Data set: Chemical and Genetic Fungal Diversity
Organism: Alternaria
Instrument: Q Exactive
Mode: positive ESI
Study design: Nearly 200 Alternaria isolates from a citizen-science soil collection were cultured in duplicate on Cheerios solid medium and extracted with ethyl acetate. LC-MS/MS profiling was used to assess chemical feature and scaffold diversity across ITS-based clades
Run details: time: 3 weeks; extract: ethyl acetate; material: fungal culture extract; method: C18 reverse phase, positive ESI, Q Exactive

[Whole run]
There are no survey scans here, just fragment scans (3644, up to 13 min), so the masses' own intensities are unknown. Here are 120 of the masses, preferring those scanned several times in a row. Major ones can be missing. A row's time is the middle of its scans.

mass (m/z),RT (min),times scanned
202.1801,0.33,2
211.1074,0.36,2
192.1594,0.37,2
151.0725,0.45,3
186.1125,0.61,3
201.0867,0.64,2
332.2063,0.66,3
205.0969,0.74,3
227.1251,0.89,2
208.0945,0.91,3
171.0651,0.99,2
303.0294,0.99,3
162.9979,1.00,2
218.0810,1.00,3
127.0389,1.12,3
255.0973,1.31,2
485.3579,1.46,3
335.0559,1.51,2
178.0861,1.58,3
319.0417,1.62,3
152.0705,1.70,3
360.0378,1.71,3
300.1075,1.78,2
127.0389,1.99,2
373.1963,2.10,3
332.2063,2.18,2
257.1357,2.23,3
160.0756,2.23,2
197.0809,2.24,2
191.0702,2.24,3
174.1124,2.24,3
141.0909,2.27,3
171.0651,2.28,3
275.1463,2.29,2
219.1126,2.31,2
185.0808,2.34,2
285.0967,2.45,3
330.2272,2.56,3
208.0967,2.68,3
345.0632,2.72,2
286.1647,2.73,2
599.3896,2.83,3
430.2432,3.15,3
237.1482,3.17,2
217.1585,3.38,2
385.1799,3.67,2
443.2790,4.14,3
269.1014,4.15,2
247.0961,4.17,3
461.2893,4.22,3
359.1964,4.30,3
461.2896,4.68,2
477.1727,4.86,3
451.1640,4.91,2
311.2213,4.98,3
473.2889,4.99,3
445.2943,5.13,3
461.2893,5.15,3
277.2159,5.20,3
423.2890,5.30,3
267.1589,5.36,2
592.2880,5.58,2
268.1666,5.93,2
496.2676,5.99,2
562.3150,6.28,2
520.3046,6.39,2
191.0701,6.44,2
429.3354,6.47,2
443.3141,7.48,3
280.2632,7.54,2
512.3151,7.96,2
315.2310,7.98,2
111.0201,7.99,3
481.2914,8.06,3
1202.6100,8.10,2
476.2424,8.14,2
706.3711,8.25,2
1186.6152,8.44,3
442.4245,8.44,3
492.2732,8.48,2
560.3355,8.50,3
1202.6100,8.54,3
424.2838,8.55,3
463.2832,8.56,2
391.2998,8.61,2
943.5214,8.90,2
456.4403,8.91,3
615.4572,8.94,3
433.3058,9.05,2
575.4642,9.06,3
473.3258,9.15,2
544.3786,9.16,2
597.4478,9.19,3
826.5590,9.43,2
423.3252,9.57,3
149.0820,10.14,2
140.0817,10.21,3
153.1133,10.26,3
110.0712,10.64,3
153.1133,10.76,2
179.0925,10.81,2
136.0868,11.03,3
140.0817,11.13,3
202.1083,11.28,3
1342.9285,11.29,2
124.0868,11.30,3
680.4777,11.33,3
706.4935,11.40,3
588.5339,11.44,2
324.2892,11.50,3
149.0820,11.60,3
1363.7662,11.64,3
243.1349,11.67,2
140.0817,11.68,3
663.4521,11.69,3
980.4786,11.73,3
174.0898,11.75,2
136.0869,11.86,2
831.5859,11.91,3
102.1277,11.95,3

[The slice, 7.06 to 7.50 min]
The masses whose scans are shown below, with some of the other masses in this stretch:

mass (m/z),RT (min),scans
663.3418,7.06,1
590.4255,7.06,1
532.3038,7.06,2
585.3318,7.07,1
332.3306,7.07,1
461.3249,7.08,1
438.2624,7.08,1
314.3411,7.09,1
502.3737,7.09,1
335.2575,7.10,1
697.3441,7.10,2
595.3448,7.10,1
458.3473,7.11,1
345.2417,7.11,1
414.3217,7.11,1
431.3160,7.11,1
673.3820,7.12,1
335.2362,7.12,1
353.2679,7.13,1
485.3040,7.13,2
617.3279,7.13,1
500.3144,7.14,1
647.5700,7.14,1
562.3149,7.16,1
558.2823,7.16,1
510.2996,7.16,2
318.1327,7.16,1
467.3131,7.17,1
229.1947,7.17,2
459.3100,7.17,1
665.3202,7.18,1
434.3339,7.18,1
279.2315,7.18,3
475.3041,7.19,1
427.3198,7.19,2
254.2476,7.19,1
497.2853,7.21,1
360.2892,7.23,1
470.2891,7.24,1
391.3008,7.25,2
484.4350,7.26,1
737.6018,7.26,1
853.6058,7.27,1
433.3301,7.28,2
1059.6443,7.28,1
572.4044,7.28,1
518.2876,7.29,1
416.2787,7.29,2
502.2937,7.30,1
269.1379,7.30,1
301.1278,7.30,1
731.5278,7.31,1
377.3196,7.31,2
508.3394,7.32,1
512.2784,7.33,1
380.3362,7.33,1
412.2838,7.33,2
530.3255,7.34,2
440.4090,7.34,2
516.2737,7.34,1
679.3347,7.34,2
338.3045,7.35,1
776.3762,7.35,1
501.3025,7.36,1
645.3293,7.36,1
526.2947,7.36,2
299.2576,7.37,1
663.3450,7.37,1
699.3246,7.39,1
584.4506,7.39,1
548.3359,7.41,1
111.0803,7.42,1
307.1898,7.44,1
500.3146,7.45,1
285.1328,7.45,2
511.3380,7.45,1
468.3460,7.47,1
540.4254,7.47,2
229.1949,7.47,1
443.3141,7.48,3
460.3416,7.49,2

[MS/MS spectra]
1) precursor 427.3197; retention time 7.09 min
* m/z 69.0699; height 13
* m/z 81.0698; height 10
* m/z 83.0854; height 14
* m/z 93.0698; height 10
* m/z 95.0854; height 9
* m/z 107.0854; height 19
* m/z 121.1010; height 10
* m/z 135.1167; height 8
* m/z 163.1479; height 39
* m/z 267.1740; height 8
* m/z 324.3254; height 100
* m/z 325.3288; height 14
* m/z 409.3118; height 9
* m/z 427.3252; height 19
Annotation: Tentative composition C28H43O3+.

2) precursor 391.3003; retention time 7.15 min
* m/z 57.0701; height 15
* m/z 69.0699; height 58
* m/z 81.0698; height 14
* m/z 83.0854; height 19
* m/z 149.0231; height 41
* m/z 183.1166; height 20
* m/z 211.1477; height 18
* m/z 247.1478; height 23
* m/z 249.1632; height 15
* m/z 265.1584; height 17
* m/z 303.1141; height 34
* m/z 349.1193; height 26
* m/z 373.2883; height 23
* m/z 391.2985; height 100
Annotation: Tentative composition C28H39O+. This ion alone may not settle the call. Estimated probability 0.56.
Annotated peaks: m/z 57.0701 C4H9+; m/z 69.0699 C5H9+; m/z 81.0698 C6H9+; m/z 83.0854 C6H11+; m/z 183.1166 C14H15+; m/z 211.1477 C16H19+; m/z 247.1478 C19H19+; m/z 249.1632 C19H21+; m/z 265.1584 C19H21O+; m/z 373.2883 C28H37+ loss of H2O; m/z 391.2985 precursor

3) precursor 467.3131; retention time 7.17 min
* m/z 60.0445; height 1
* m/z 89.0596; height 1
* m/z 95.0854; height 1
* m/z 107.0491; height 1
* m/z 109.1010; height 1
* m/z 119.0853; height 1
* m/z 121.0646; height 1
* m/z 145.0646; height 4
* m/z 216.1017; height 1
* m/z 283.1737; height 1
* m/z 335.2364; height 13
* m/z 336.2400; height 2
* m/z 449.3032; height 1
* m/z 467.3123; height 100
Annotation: Tentative composition C23H48O7P+. This scan alone may not settle the call.

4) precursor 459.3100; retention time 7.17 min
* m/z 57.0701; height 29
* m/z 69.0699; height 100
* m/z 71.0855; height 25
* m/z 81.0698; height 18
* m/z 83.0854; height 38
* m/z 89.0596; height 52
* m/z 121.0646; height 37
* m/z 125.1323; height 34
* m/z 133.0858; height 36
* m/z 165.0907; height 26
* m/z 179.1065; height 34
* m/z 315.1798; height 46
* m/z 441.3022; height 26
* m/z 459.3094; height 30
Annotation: C28H43O5+; most likely C28H42O5 as [M+H]+. No structure assigned. Estimated probability 0.83.
Possible structures for C28H42O5 [M+H]+ (probability): Chaxine B, CC(C)C(C)C=CC(C)C1CCC2C(=CC(=O)OC3(C)CCC(O)CC3=O)C(=O)CCC21C, p=0.09; CC(C)C(C)C=CC(C)C1CCC2C34CCC5C6OOC6CCC5(C)C3C(OO4)C(=O)C12C, p=0.06; other, p=0.85
Annotated peaks: m/z 57.0701 C4H9+; m/z 69.0699 C5H9+; m/z 71.0855 C5H11+; m/z 81.0698 C6H9+; m/z 83.0854 C6H11+; m/z 121.0646 C8H9O+; m/z 125.1323 C9H17+; m/z 165.0907 C10H13O2+; m/z 179.1065 C11H15O2+; m/z 459.3094 precursor

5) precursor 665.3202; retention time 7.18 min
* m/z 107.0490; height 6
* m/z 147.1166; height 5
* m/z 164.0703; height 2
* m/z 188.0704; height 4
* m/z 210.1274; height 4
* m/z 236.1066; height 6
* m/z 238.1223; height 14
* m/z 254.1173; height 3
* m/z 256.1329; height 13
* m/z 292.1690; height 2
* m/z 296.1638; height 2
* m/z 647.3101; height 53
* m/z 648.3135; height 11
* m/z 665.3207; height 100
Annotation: Neutral losses: H2O to 647.3101. Fragments with one fitting formula: 147.1166 C11H15+, 107.0490 C7H7O+. Tentative formulas, best first: C38H46N2NaO7+ 0.50; C40H45N2O7+ 0.26; C32H49N4O9S+ 0.17.

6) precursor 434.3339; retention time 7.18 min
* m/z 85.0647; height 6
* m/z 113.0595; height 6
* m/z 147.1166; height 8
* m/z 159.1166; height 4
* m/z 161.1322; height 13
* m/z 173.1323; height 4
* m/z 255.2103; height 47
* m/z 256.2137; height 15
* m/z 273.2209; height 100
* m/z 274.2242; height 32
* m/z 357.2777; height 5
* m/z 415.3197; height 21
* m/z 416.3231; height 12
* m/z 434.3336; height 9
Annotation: C27H45O4+; most likely C27H44O4 as [M+H]+. No structure assigned. What was isolated is the M+1 isotope of that ion. Estimated probability 0.89.

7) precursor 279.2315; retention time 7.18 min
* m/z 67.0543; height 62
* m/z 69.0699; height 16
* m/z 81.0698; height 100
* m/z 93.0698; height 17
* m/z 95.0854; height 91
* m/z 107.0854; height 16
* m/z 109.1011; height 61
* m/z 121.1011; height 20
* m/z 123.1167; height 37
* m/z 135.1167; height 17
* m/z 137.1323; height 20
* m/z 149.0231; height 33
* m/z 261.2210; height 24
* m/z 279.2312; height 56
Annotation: Ion formula C18H31O2+; adduct and structure open. Estimated probability 1.00. Class: Fatty Acyls. May be an in-source fragment.
Annotated peaks: m/z 67.0543 C5H7+; m/z 69.0699 C5H9+; m/z 81.0698 C6H9+; m/z 93.0698 C7H9+; m/z 95.0854 C7H11+; m/z 107.0854 C8H11+; m/z 109.1011 C8H13+; m/z 123.1167 C9H15+; m/z 135.1167 C10H15+; m/z 137.1323 C10H17+; m/z 261.2210 C18H29O+ loss of H2O; m/z 279.2312 precursor

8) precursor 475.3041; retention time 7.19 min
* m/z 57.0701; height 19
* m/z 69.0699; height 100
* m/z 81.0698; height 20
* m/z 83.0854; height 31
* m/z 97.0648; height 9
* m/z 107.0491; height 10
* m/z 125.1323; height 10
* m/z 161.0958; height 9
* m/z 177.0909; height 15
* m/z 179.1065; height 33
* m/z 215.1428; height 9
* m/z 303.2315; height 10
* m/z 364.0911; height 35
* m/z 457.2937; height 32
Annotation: Tentative composition C28H43O6+. Estimated probability 0.70.
Possible structures for C28H42O6 [M+H]+ (probability): CC(C)C(C)C=CC(C)C1CCC2(O)C(=CC(=O)OC3(C)CCC(O)CC3=O)C(=O)CCC12C (in silico), p=0.11; other, p=0.89
Annotated peaks: m/z 57.0701 C4H9+; m/z 69.0699 C5H9+; m/z 81.0698 C6H9+; m/z 83.0854 C6H11+; m/z 97.0648 C6H9O+; m/z 107.0491 C7H7O+; m/z 125.1323 C9H17+; m/z 161.0958 C11H13O+; m/z 177.0909 C11H13O2+; m/z 179.1065 C11H15O2+; m/z 215.1428 C15H19O+; m/z 303.2315 C20H31O2+; m/z 457.2937 C28H41O5+ loss of H2O

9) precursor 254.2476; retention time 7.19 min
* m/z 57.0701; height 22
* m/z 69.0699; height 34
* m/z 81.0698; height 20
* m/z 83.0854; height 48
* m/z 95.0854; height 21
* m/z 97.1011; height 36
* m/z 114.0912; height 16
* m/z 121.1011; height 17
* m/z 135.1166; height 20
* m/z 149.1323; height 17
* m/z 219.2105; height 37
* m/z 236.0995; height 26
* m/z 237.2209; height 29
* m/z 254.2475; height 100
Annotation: C16H32NO+; most likely C16H31NO as [M+H]+. No structure assigned. Estimated probability 0.75. Class: Fatty Acyls.
Annotated peaks: m/z 57.0701 C4H9+; m/z 69.0699 C5H9+; m/z 81.0698 C6H9+; m/z 83.0854 C6H11+; m/z 95.0854 C7H11+; m/z 97.1011 C7H13+; m/z 114.0912 C6H12NO+; m/z 135.1166 C10H15+; m/z 219.2105 C16H27+ loss of H2O + NH3; m/z 237.2209 C16H29O+ loss of NH3; m/z 254.2475 precursor

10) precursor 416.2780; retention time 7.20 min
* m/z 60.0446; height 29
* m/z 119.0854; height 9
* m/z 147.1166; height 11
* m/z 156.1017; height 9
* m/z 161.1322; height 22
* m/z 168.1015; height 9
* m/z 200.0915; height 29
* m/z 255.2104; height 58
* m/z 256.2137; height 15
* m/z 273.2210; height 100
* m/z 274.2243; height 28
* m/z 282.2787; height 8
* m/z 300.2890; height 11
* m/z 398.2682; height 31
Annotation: C25H38NO4+; most likely C25H37NO4 as [M+H]+. No structure assigned. Estimated probability 0.91.
Possible structures for C25H37NO4 [M+H]+ (probability): CC1CC(C)C2C(C=CC(C3(C)OC3C)C2C(=O)C2=C(O)C(C(C)C)N(C)C2=O)C1, p=0.19; other, p=0.81
Annotated peaks: m/z 60.0446 C2H6NO+; m/z 119.0854 C9H11+; m/z 147.1166 C11H15+; m/z 156.1017 C8H14NO2+; m/z 161.1322 C12H17+; m/z 168.1015 C9H14NO2+; m/z 200.0915 C9H14NO4+; m/z 255.2104 C19H27+; m/z 273.2210 C19H29O+; m/z 398.2682 C25H36NO3+ loss of H2O

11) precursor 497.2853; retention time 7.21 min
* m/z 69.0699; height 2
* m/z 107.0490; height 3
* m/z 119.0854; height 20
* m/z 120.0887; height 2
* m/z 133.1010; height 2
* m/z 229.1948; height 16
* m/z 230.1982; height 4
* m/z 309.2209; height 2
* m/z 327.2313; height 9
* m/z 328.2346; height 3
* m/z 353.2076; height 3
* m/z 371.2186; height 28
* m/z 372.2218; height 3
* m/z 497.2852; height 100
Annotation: Tentative composition C28H42NaO6+. This ion alone may not settle the call. Estimated probability 0.58.
Annotated peaks: m/z 69.0699 C5H9+; m/z 107.0490 C7H7O+; m/z 119.0854 C9H11+; m/z 133.1010 C10H13+; m/z 229.1948 C17H25+; m/z 309.2209 C22H29O+; m/z 327.2313 C22H31O2+; m/z 353.2076 C21H30NaO3+; m/z 371.2186 C21H32NaO4+; m/z 497.2852 precursor

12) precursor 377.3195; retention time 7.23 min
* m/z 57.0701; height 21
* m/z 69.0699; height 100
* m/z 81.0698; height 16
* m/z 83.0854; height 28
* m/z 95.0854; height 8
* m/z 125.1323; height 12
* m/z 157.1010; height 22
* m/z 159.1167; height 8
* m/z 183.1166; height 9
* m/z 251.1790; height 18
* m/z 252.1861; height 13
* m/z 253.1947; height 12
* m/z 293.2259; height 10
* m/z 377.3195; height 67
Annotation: Ion formula C28H41+; adduct and structure open. Estimated probability 1.00. Class: Steroids and steroid derivatives.
Annotated peaks: m/z 57.0701 C4H9+; m/z 69.0699 C5H9+; m/z 81.0698 C6H9+; m/z 83.0854 C6H11+; m/z 95.0854 C7H11+; m/z 125.1323 C9H17+; m/z 157.1010 C12H13+; m/z 159.1167 C12H15+; m/z 183.1166 C14H15+; m/z 251.1790 C19H23+; m/z 252.1861 C19H24+•; m/z 253.1947 C19H25+; m/z 293.2259 C22H29+ loss of C6H12; m/z 377.3195 precursor

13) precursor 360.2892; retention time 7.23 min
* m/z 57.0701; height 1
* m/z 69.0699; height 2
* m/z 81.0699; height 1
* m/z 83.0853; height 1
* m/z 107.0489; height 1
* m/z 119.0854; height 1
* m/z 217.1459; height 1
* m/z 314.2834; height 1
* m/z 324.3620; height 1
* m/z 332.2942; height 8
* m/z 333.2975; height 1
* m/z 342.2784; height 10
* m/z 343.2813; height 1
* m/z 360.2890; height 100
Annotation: Ion formula C23H38NO2+; adduct and structure open. Estimated probability 0.99.
Annotated peaks: m/z 57.0701 C4H9+; m/z 69.0699 C5H9+; m/z 81.0699 C6H9+; m/z 83.0853 C6H11+; m/z 107.0489 C7H7O+; m/z 119.0854 C9H11+; m/z 314.2834 C22H36N+ loss of CH2O2; m/z 332.2942 C22H38NO+ loss of CO; m/z 342.2784 C23H36NO+ loss of H2O; m/z 360.2890 precursor

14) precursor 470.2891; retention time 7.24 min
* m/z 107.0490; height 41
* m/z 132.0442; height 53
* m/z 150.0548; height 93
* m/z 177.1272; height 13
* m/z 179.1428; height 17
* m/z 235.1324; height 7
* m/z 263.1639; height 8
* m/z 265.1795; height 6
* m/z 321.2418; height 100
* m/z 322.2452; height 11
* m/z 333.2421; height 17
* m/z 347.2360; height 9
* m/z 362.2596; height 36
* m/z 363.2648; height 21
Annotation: Tentative composition C28H40NO5+. This scan alone may not settle the call. Estimated probability 0.75.
Annotated peaks: m/z 107.0490 C7H7O+; m/z 132.0442 C8H6NO+; m/z 150.0548 C8H8NO2+; m/z 177.1272 C12H17O+; m/z 179.1428 C12H19O+; m/z 235.1324 C14H19O3+; m/z 263.1639 C16H23O3+; m/z 265.1795 C16H25O3+; m/z 321.2418 C20H33O3+; m/z 333.2421 C21H33O3+; m/z 347.2360 C25H31O+; m/z 362.2596 C26H34O+•

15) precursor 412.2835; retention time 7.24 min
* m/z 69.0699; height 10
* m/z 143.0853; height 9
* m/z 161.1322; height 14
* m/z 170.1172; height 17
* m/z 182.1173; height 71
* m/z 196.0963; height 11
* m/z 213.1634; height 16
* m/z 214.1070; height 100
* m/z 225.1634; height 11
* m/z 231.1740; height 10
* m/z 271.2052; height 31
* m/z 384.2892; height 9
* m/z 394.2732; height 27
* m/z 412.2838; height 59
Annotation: Ion formula C26H38NO3+; adduct and structure open. Estimated probability 0.99. Class: Prenol lipids.
Annotated peaks: m/z 69.0699 C5H9+; m/z 143.0853 C11H11+; m/z 161.1322 C12H17+; m/z 170.1172 C9H16NO2+; m/z 182.1173 C10H16NO2+; m/z 196.0963 C10H14NO3+; m/z 213.1634 C16H21+; m/z 225.1634 C17H21+; m/z 231.1740 C16H23O+; m/z 271.2052 C19H27O+; m/z 384.2892 C25H38NO2+ loss of CO; m/z 394.2732 C26H36NO2+ loss of H2O; m/z 412.2838 precursor

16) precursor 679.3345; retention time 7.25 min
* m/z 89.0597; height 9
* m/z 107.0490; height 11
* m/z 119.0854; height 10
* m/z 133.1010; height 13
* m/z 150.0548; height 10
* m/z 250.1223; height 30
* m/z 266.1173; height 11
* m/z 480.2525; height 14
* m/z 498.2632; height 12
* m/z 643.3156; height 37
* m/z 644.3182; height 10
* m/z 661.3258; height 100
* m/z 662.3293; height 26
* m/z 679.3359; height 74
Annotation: Fragments with one fitting formula: 133.1010 C10H13+, 119.0854 C9H11+, 107.0490 C7H7O+, 89.0597 C4H9O2+. Tentative formulas, best first: C39H46F3N2O5+ 0.47; C39H48N2NaO7+ 0.41; C41H47N2O7+ 0.11.

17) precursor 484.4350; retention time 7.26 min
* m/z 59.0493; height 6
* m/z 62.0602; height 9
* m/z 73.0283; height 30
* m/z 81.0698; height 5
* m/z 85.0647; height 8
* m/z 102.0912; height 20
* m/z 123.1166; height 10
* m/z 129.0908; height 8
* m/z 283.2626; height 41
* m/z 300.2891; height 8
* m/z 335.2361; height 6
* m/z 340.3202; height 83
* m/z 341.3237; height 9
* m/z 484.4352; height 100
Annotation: Tentative composition C29H58NO4+. Estimated probability 0.78.
Annotated peaks: m/z 59.0493 C3H7O+; m/z 62.0602 C2H8NO+; m/z 73.0283 C3H5O2+; m/z 81.0698 C6H9+; m/z 85.0647 C5H9O+; m/z 102.0912 C5H12NO+; m/z 123.1166 C9H15+; m/z 129.0908 C7H13O2+; m/z 283.2626 C18H35O2+; m/z 300.2891 C18H38NO2+; m/z 340.3202 C21H42NO2+; m/z 484.4352 precursor

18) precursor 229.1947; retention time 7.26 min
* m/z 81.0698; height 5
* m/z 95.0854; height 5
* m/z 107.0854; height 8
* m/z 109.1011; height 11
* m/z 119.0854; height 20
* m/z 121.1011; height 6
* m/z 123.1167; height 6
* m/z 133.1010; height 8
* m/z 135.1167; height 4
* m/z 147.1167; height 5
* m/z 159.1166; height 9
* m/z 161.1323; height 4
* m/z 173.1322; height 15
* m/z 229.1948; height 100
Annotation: Ion formula C17H25+; adduct and structure open. Estimated probability 0.99.
Annotated peaks: m/z 81.0698 C6H9+; m/z 95.0854 C7H11+; m/z 107.0854 C8H11+; m/z 109.1011 C8H13+; m/z 119.0854 C9H11+; m/z 123.1167 C9H15+; m/z 133.1010 C10H13+ loss of C7H12; m/z 135.1167 C10H15+ loss of C7H10; m/z 147.1167 C11H15+ loss of C6H10; m/z 159.1166 C12H15+ loss of C5H10; m/z 161.1323 C12H17+ loss of C5H8; m/z 173.1322 C13H17+ loss of C4H8; m/z 229.1948 precursor

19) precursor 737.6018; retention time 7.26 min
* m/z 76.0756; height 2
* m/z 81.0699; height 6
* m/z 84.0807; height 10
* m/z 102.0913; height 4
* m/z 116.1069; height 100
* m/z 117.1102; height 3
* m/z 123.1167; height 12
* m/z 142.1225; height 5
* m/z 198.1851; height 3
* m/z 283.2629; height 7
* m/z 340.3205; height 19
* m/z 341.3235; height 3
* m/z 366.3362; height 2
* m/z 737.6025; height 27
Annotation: Tentative formulas, best first: C43H81N2O7+ 0.51. Under C43H81N2O7+: fragment formulas: 340.3205 C21H42NO2+, 283.2629 C18H35O2+, 142.1225 C8H16NO+, 123.1167 C9H15+, 116.1069 C6H14NO+, 102.0913 C5H12NO+, 84.0807 C5H10N+, 81.0699 C6H9+.

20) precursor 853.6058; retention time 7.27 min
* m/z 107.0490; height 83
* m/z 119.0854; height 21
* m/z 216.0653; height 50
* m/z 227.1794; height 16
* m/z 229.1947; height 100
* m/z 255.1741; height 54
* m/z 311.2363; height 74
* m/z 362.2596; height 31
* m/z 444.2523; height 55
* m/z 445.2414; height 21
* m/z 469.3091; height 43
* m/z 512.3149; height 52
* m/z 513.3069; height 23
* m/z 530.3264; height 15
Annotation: Fragments with one fitting formula: 119.0854 C9H11+, 107.0490 C7H7O+.

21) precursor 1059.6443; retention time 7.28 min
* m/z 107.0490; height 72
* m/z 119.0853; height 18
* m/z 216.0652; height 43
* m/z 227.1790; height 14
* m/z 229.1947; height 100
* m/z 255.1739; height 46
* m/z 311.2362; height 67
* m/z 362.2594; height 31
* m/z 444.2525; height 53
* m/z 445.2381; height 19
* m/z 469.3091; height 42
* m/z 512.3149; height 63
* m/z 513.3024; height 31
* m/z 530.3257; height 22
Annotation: Tentative composition C68H87N2O8+. This ion alone may not settle the call. Estimated probability 0.87.
Annotated peaks: m/z 107.0490 C7H7O+; m/z 119.0853 C9H11+; m/z 216.0652 C12H10NO3+; m/z 227.1790 C17H23+; m/z 229.1947 C17H25+; m/z 255.1739 C18H23O+; m/z 311.2362 C22H31O+; m/z 362.2594 C26H34O+•; m/z 444.2525 C29H34NO3+; m/z 445.2381 C29H33O4+; m/z 469.3091 C33H41O2+; m/z 512.3149 C34H42NO3+; m/z 513.3024 C37H39NO+•

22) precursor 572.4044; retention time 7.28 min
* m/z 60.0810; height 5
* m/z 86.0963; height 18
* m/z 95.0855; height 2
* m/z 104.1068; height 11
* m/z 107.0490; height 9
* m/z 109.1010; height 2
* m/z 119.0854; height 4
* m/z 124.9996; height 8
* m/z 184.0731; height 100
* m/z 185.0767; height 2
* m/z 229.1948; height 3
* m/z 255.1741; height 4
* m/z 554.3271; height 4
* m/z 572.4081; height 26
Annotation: A weak lead: LPC 23:2 or its isomer PC O-23:2, C31H60NO7P, [M+H-H2O]+. Estimated probability 0.58.
Annotated peaks: m/z 60.0810 C3H10N+; m/z 86.0963 C5H12N+; m/z 104.1068 C5H14NO+; m/z 107.0490 C7H7O+; m/z 119.0854 C9H11+; m/z 124.9996 C2H6O4P+; m/z 184.0731 C5H15NO4P+; m/z 572.4081 precursor

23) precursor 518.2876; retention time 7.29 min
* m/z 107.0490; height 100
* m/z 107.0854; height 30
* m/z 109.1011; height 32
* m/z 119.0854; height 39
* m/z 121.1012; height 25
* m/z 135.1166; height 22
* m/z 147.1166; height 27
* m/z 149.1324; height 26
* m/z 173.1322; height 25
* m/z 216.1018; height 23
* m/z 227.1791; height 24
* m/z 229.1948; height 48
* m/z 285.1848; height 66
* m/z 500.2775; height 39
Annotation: C32H40NO5+; most likely C32H39NO5 as [M+H]+. No structure assigned. Estimated probability 0.93.
Possible structures for C32H39NO5 [M+H]+ (probability): C=CC1(C)C=C(C)C2C3C(Oc4ccc(cc4)CC4(O)NC(=O)C5(OC45)C(=O)C31)C1C(C)CC(C)CC21C, p=0.18; other, p=0.82
Annotated peaks: m/z 107.0490 C7H7O+; m/z 107.0854 C8H11+; m/z 109.1011 C8H13+; m/z 119.0854 C9H11+; m/z 135.1166 C10H15+; m/z 147.1166 C11H15+; m/z 149.1324 C11H17+; m/z 173.1322 C13H17+; m/z 216.1018 C13H14NO2+; m/z 227.1791 C17H23+; m/z 229.1948 C17H25+; m/z 285.1848 C19H25O2+; m/z 500.2775 C32H38NO4+ loss of H2O

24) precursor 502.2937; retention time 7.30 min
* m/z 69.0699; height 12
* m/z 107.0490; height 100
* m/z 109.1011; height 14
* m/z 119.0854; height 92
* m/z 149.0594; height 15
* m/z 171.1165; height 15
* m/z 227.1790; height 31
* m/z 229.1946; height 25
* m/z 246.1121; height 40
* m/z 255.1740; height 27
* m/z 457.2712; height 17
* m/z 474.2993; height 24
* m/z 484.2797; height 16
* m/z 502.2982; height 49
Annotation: C32H40NO4+; most likely C32H39NO4 as [M+H]+. No structure assigned. This scan alone may not settle the call. Estimated probability 0.77.
Possible structures (probability): CC1=CC2(C)C(C)OC3=C4C(=O)NC(=O)C4Cc4ccc(cc4)OC4C(C32)C1C1(C)CC(C)CC(C)C41 as [M+H]+, p=0.06; C=CC1(C)C=C(C)C2C3C(Oc4ccc(cc4)CC4C(=O)NC(=O)C4C(=O)C31)C1C(C)CC(C)CC21C as [M+H]+, p=0.05; Pyrrospirone I, CC1=CC2(C)C=CC34CC(O)(Cc5ccc(cc5)OC5C(C2C3=O)C1C1(C)CC(C)CC(C)C51)NC4=O as [M+H]+, p=0.05; C=CC1(C)C=C(C)C2C3C(Oc4ccc(cc4)CC4(O)C=C(C(=O)N4)C(=O)C31)C1C(C)CC(C)CC21C as [M+H]+ (in silico), p=0.03; Pyrrospirone E, CC1=CC2(C)C(O)CC34CC(O)(Cc5ccc(cc5)OC5C(C2C3=O)C1C1(C)CC(C)CC(C)C51)NC4=O as [M+H-H2O]+, p=0.03; other, p=0.78
Annotated peaks: m/z 69.0699 C5H9+; m/z 107.0490 C7H7O+; m/z 109.1011 C8H13+; m/z 119.0854 C9H11+; m/z 149.0594 C9H9O2+; m/z 171.1165 C13H15+; m/z 227.1790 C17H23+; m/z 229.1946 C17H25+; m/z 246.1121 C14H16NO3+; m/z 255.1740 C18H23O+; m/z 474.2993 C31H40NO3+ loss of CO; m/z 502.2982 precursor

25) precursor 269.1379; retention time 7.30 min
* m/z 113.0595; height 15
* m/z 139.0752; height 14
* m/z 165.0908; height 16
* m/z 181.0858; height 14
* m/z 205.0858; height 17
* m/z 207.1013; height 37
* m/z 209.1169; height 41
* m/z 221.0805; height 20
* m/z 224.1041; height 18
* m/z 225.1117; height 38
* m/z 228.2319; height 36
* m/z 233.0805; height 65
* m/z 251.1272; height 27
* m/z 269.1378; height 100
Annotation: C14H21O5+; most likely C14H20O5 as [M+H]+. No structure assigned. Estimated probability 0.90.
Possible structures for C14H20O5 [M+H]+ (probability): COc1cc(C(C)=CC(C)(O)C(C)O)oc(=O)c1C, p=0.10; Chenopodolan A, COC1=C(C)OC2OC(C)=CC(C(C)(O)C(C)O)=C12, p=0.05; other, p=0.85
Annotated peaks: m/z 113.0595 C6H9O2+; m/z 139.0752 C8H11O2+; m/z 165.0908 C10H13O2+; m/z 181.0858 C10H13O3+ loss of C4H8O2; m/z 205.0858 C12H13O3+; m/z 207.1013 C12H15O3+ loss of C2H6O2; m/z 209.1169 C12H17O3+ loss of C2H4O2; m/z 221.0805 C12H13O4+; m/z 224.1041 C12H16O4+•; m/z 225.1117 C12H17O4+ loss of C2H4O; m/z 251.1272 C14H19O4+ loss of H2O; m/z 269.1378 precursor

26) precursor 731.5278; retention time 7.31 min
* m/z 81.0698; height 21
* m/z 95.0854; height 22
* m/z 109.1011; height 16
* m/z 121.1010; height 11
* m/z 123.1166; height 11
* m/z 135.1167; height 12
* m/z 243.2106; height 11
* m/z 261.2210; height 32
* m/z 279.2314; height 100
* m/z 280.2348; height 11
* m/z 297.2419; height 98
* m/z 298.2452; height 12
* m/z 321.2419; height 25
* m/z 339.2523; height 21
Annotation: Fragments with one fitting formula: 135.1167 C10H15+, 123.1166 C9H15+, 109.1011 C8H13+, 95.0854 C7H11+, 81.0698 C6H9+. Tentative formulas, best first: C40H75O11+ 0.25.

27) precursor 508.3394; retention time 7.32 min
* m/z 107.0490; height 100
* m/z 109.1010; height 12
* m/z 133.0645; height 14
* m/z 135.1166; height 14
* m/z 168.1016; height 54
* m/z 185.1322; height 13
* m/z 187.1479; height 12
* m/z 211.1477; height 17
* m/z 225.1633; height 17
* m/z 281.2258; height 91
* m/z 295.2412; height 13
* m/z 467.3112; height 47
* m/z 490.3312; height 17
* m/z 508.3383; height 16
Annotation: Precursor ion composition C25H51NO7P+; no structure assigned.
Annotated peaks: m/z 107.0490 C7H7O+; m/z 109.1010 C8H13+; m/z 133.0645 C9H9O+; m/z 135.1166 C10H15+; m/z 168.1016 C9H14NO2+; m/z 185.1322 C14H17+; m/z 187.1479 C14H19+; m/z 211.1477 C16H19+; m/z 225.1633 C17H21+; m/z 295.2412 C22H31+; m/z 467.3112 C23H48O7P+ loss of C2H3N; m/z 508.3383 precursor

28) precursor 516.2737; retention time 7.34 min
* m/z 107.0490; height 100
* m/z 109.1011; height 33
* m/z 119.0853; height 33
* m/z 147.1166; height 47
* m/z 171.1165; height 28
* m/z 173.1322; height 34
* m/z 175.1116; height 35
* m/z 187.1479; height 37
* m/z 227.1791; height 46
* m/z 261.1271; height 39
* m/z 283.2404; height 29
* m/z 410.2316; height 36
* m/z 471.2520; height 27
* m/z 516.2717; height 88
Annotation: Tentative composition C32H38NO5+. This ion alone may not settle the call. Estimated probability 0.78.
Annotated peaks: m/z 107.0490 C7H7O+; m/z 109.1011 C8H13+; m/z 119.0853 C9H11+; m/z 147.1166 C11H15+; m/z 171.1165 C13H15+; m/z 173.1322 C13H17+; m/z 175.1116 C12H15O+; m/z 187.1479 C14H19+; m/z 227.1791 C17H23+; m/z 261.1271 C19H17O+; m/z 410.2316 C25H32NO4+; m/z 471.2520 C31H35O4+ loss of CH3NO; m/z 516.2717 precursor

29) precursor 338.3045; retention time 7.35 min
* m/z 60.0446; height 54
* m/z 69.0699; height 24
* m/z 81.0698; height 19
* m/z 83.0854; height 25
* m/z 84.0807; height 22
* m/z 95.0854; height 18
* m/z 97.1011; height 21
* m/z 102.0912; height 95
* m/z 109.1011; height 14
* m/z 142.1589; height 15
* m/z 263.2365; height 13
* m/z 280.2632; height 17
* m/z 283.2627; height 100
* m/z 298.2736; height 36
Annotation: Tentative composition C21H40NO2+. Estimated probability 0.77.
Annotated peaks: m/z 60.0446 C2H6NO+; m/z 69.0699 C5H9+; m/z 81.0698 C6H9+; m/z 83.0854 C6H11+; m/z 84.0807 C5H10N+; m/z 95.0854 C7H11+; m/z 97.1011 C7H13+; m/z 102.0912 C5H12NO+; m/z 109.1011 C8H13+; m/z 142.1589 C9H20N+; m/z 263.2365 C18H31O+ loss of C3H9NO; m/z 280.2632 C18H34NO+ loss of C3H6O; m/z 283.2627 C18H35O2+ loss of C3H5N; m/z 298.2736 C18H36NO2+ loss of C3H4

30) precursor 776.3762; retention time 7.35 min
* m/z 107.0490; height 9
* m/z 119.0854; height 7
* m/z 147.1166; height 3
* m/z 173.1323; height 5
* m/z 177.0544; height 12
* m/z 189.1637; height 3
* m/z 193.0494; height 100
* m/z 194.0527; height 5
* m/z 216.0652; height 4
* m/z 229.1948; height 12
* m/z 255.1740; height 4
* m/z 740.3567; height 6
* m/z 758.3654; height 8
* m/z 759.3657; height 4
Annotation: Fragments with one fitting formula: 173.1323 C13H17+, 119.0854 C9H11+, 107.0490 C7H7O+.

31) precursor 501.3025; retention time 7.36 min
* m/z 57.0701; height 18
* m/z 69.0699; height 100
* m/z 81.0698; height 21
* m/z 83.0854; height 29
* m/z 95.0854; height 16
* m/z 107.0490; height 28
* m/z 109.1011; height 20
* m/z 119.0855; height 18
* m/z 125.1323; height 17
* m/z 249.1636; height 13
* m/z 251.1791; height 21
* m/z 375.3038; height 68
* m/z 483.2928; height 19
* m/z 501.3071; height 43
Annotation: Tentative composition C30H45O4S+. Estimated probability 0.57.
Annotated peaks: m/z 57.0701 C4H9+; m/z 69.0699 C5H9+; m/z 81.0698 C6H9+; m/z 83.0854 C6H11+; m/z 95.0854 C7H11+; m/z 107.0490 C7H7O+; m/z 109.1011 C8H13+; m/z 119.0855 C9H11+; m/z 125.1323 C9H17+; m/z 249.1636 C19H21+; m/z 251.1791 C19H23+; m/z 375.3038 C28H39+; m/z 483.2928 C30H43O3S+ loss of H2O; m/z 501.3071 precursor

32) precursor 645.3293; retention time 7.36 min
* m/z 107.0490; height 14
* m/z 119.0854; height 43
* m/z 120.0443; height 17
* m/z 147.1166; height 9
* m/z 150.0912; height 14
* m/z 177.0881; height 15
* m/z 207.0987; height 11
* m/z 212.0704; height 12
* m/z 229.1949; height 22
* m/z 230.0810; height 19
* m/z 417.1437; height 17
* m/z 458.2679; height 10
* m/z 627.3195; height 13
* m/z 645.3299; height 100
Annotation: Neutral losses: H2O to 627.3195. Fragments with one fitting formula: 150.0912 C9H12NO+, 147.1166 C11H15+, 119.0854 C9H11+, 107.0490 C7H7O+. Tentative formulas, best first: C39H46N2NaO5+ 0.20.

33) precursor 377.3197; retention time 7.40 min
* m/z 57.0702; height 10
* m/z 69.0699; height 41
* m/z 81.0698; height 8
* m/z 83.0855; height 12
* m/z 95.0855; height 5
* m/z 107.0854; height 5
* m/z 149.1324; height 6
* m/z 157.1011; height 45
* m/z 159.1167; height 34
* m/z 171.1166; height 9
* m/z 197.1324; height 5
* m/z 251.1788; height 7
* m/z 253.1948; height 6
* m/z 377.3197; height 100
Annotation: Ion formula C28H41+; adduct and structure open. Estimated probability 0.99.
Possible structures for C28H44O2 [M+H-2H2O]+ (probability): CC1=C(C=CC2=CCCC3(C)C2CCC3C(C)C=CC(C)C(C)C)CC(O)CC1O, p=0.06; CC(C)C(C)C=CC(C)C1CCC2C3=C(CCC21C)C1(C)CCC(O)CC1(O)C=C3 (in silico), p=0.05; other, p=0.89
Annotated peaks: m/z 57.0702 C4H9+; m/z 69.0699 C5H9+; m/z 81.0698 C6H9+; m/z 83.0855 C6H11+; m/z 95.0855 C7H11+; m/z 107.0854 C8H11+; m/z 149.1324 C11H17+; m/z 157.1011 C12H13+; m/z 159.1167 C12H15+; m/z 171.1166 C13H15+; m/z 197.1324 C15H17+; m/z 251.1788 C19H23+; m/z 253.1948 C19H25+; m/z 377.3197 precursor

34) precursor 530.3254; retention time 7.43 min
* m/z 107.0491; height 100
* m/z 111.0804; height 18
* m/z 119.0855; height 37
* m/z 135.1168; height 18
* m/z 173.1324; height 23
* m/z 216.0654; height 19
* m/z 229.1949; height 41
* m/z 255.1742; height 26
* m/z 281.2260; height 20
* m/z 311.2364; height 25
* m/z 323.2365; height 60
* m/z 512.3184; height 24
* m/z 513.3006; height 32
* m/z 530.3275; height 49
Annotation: Ion formula C34H44NO4+; adduct and structure open. Estimated probability 0.98.
Annotated peaks: m/z 107.0491 C7H7O+; m/z 111.0804 C7H11O+; m/z 119.0855 C9H11+; m/z 135.1168 C10H15+; m/z 173.1324 C13H17+; m/z 216.0654 C12H10NO3+; m/z 229.1949 C17H25+; m/z 255.1742 C18H23O+; m/z 281.2260 C21H29+; m/z 311.2364 C22H31O+; m/z 323.2365 C23H31O+; m/z 513.3006 C34H41O4+ loss of NH3; m/z 530.3275 precursor

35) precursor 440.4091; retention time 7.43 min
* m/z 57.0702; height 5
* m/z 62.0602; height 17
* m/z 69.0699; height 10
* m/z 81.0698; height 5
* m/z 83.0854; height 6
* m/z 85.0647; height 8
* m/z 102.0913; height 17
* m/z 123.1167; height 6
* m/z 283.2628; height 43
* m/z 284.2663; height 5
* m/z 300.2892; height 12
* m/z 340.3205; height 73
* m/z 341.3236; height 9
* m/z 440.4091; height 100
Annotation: C27H54NO3+; most likely C27H53NO3 as [M+H]+. No structure assigned. Estimated probability 0.96. Class: Fatty Acyls.
Possible structures for C27H53NO3 [M+H]+ (probability): CCCCCCCCCCCCCCCC(=O)OCCN1C(C)(C)CC(O)CC1(C)C (in silico), p=0.20; other, p=0.80
Annotated peaks: m/z 57.0702 C4H9+; m/z 62.0602 C2H8NO+; m/z 69.0699 C5H9+; m/z 81.0698 C6H9+; m/z 83.0854 C6H11+; m/z 85.0647 C5H9O+; m/z 102.0913 C5H12NO+; m/z 123.1167 C9H15+; m/z 283.2628 C18H35O2+; m/z 300.2892 C18H38NO2+; m/z 340.3205 C21H42NO2+; m/z 440.4091 precursor

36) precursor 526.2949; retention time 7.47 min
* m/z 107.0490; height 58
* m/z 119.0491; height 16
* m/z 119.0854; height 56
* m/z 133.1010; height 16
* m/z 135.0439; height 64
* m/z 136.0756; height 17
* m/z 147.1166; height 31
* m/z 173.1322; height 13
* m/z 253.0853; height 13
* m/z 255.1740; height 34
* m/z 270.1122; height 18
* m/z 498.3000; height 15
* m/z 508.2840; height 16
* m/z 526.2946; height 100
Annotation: Ion formula C34H40NO4+; adduct and structure open. Estimated probability 0.97.
Annotated peaks: m/z 107.0490 C7H7O+; m/z 119.0491 C8H7O+; m/z 119.0854 C9H11+; m/z 133.1010 C10H13+; m/z 135.0439 C8H7O2+; m/z 136.0756 C8H10NO+; m/z 147.1166 C11H15+; m/z 173.1322 C13H17+; m/z 253.0853 C16H13O3+; m/z 255.1740 C18H23O+; m/z 270.1122 C16H16NO3+; m/z 498.3000 C33H40NO3+ loss of CO; m/z 508.2840 C34H38NO3+ loss of H2O; m/z 526.2946 precursor

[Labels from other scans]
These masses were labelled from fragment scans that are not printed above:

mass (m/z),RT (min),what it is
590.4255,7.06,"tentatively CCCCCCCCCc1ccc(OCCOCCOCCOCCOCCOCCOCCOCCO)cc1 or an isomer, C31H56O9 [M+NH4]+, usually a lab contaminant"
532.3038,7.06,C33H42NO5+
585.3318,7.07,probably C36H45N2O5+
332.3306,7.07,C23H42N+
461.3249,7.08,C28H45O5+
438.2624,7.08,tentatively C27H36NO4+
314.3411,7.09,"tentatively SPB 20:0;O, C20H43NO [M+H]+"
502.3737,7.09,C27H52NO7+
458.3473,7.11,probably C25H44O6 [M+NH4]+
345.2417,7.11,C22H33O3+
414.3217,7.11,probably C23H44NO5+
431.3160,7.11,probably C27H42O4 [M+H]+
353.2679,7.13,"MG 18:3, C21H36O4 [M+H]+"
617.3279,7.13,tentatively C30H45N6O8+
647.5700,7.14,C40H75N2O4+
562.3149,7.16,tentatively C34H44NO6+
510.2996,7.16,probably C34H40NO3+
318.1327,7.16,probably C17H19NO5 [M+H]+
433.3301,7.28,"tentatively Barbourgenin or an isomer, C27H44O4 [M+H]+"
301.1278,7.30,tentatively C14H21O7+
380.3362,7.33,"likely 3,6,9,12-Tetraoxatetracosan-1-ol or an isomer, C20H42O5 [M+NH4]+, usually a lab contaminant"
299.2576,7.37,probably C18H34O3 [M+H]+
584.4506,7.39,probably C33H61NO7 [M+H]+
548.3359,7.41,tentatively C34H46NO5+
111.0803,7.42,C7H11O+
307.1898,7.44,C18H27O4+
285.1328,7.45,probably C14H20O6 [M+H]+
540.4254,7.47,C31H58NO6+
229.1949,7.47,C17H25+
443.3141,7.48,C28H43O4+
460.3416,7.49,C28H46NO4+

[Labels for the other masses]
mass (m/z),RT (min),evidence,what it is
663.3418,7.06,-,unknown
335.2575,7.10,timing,probably [M+H-H2O]+ of the molecule that gives 353.2679 (MG 18:3)
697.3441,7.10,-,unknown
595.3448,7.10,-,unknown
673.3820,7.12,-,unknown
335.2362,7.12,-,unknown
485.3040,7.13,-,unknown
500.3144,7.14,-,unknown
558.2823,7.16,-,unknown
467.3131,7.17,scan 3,tentatively C23H48O7P+
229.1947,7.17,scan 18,C17H25+
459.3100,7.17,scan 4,probably C28H42O5 [M+H]+
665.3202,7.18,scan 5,unknown
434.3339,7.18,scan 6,perhaps an isotope peak of C27H45O4+
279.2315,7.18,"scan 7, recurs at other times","C18H31O2+ (perhaps background, or a peak's tail)"
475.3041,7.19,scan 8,tentatively C28H43O6+
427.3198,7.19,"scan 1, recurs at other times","tentatively C28H43O3+ (perhaps background, or a peak's tail)"
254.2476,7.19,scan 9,probably C16H31NO [M+H]+
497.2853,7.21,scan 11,tentatively C28H42NaO6+
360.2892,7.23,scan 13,C23H38NO2+
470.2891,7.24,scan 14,tentatively C28H40NO5+
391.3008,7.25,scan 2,tentatively C28H39O+
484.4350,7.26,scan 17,tentatively C29H58NO4+
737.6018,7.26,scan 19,unknown
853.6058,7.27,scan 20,unknown
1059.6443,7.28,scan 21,tentatively C68H87N2O8+
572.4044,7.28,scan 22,"tentatively LPC 23:2 or its isomer PC O-23:2, C31H60NO7P [M+H-H2O]+"
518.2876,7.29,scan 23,probably C32H39NO5 [M+H]+
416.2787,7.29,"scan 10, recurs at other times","probably C25H37NO4 [M+H]+ (perhaps background, or a peak's tail)"
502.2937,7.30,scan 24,probably C32H39NO4 [M+H]+
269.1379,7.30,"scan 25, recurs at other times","probably C14H20O5 [M+H]+ (perhaps background, or a peak's tail)"
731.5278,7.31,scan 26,unknown
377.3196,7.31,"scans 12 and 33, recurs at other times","C28H41+ (perhaps background, or a peak's tail)"
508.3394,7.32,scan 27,C25H51NO7P+
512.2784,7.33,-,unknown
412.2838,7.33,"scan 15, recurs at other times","C26H38NO3+ (perhaps background, or a peak's tail)"
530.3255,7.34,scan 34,C34H44NO4+
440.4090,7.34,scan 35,probably C27H53NO3 [M+H]+
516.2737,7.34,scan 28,tentatively C32H38NO5+
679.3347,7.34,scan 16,unknown
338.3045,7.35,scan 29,tentatively C21H40NO2+
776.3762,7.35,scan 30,unknown
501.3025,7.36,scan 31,tentatively C30H45O4S+
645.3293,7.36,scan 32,unknown
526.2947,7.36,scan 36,C34H40NO4+
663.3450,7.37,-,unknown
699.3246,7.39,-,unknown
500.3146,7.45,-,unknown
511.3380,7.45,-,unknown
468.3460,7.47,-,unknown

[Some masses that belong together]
- At 7.13 min, 2 masses probably come from one molecule, MG 18:3 (C21H36O4): 353.2679 [M+H]+ and 335.2575 [M+H-H2O]+.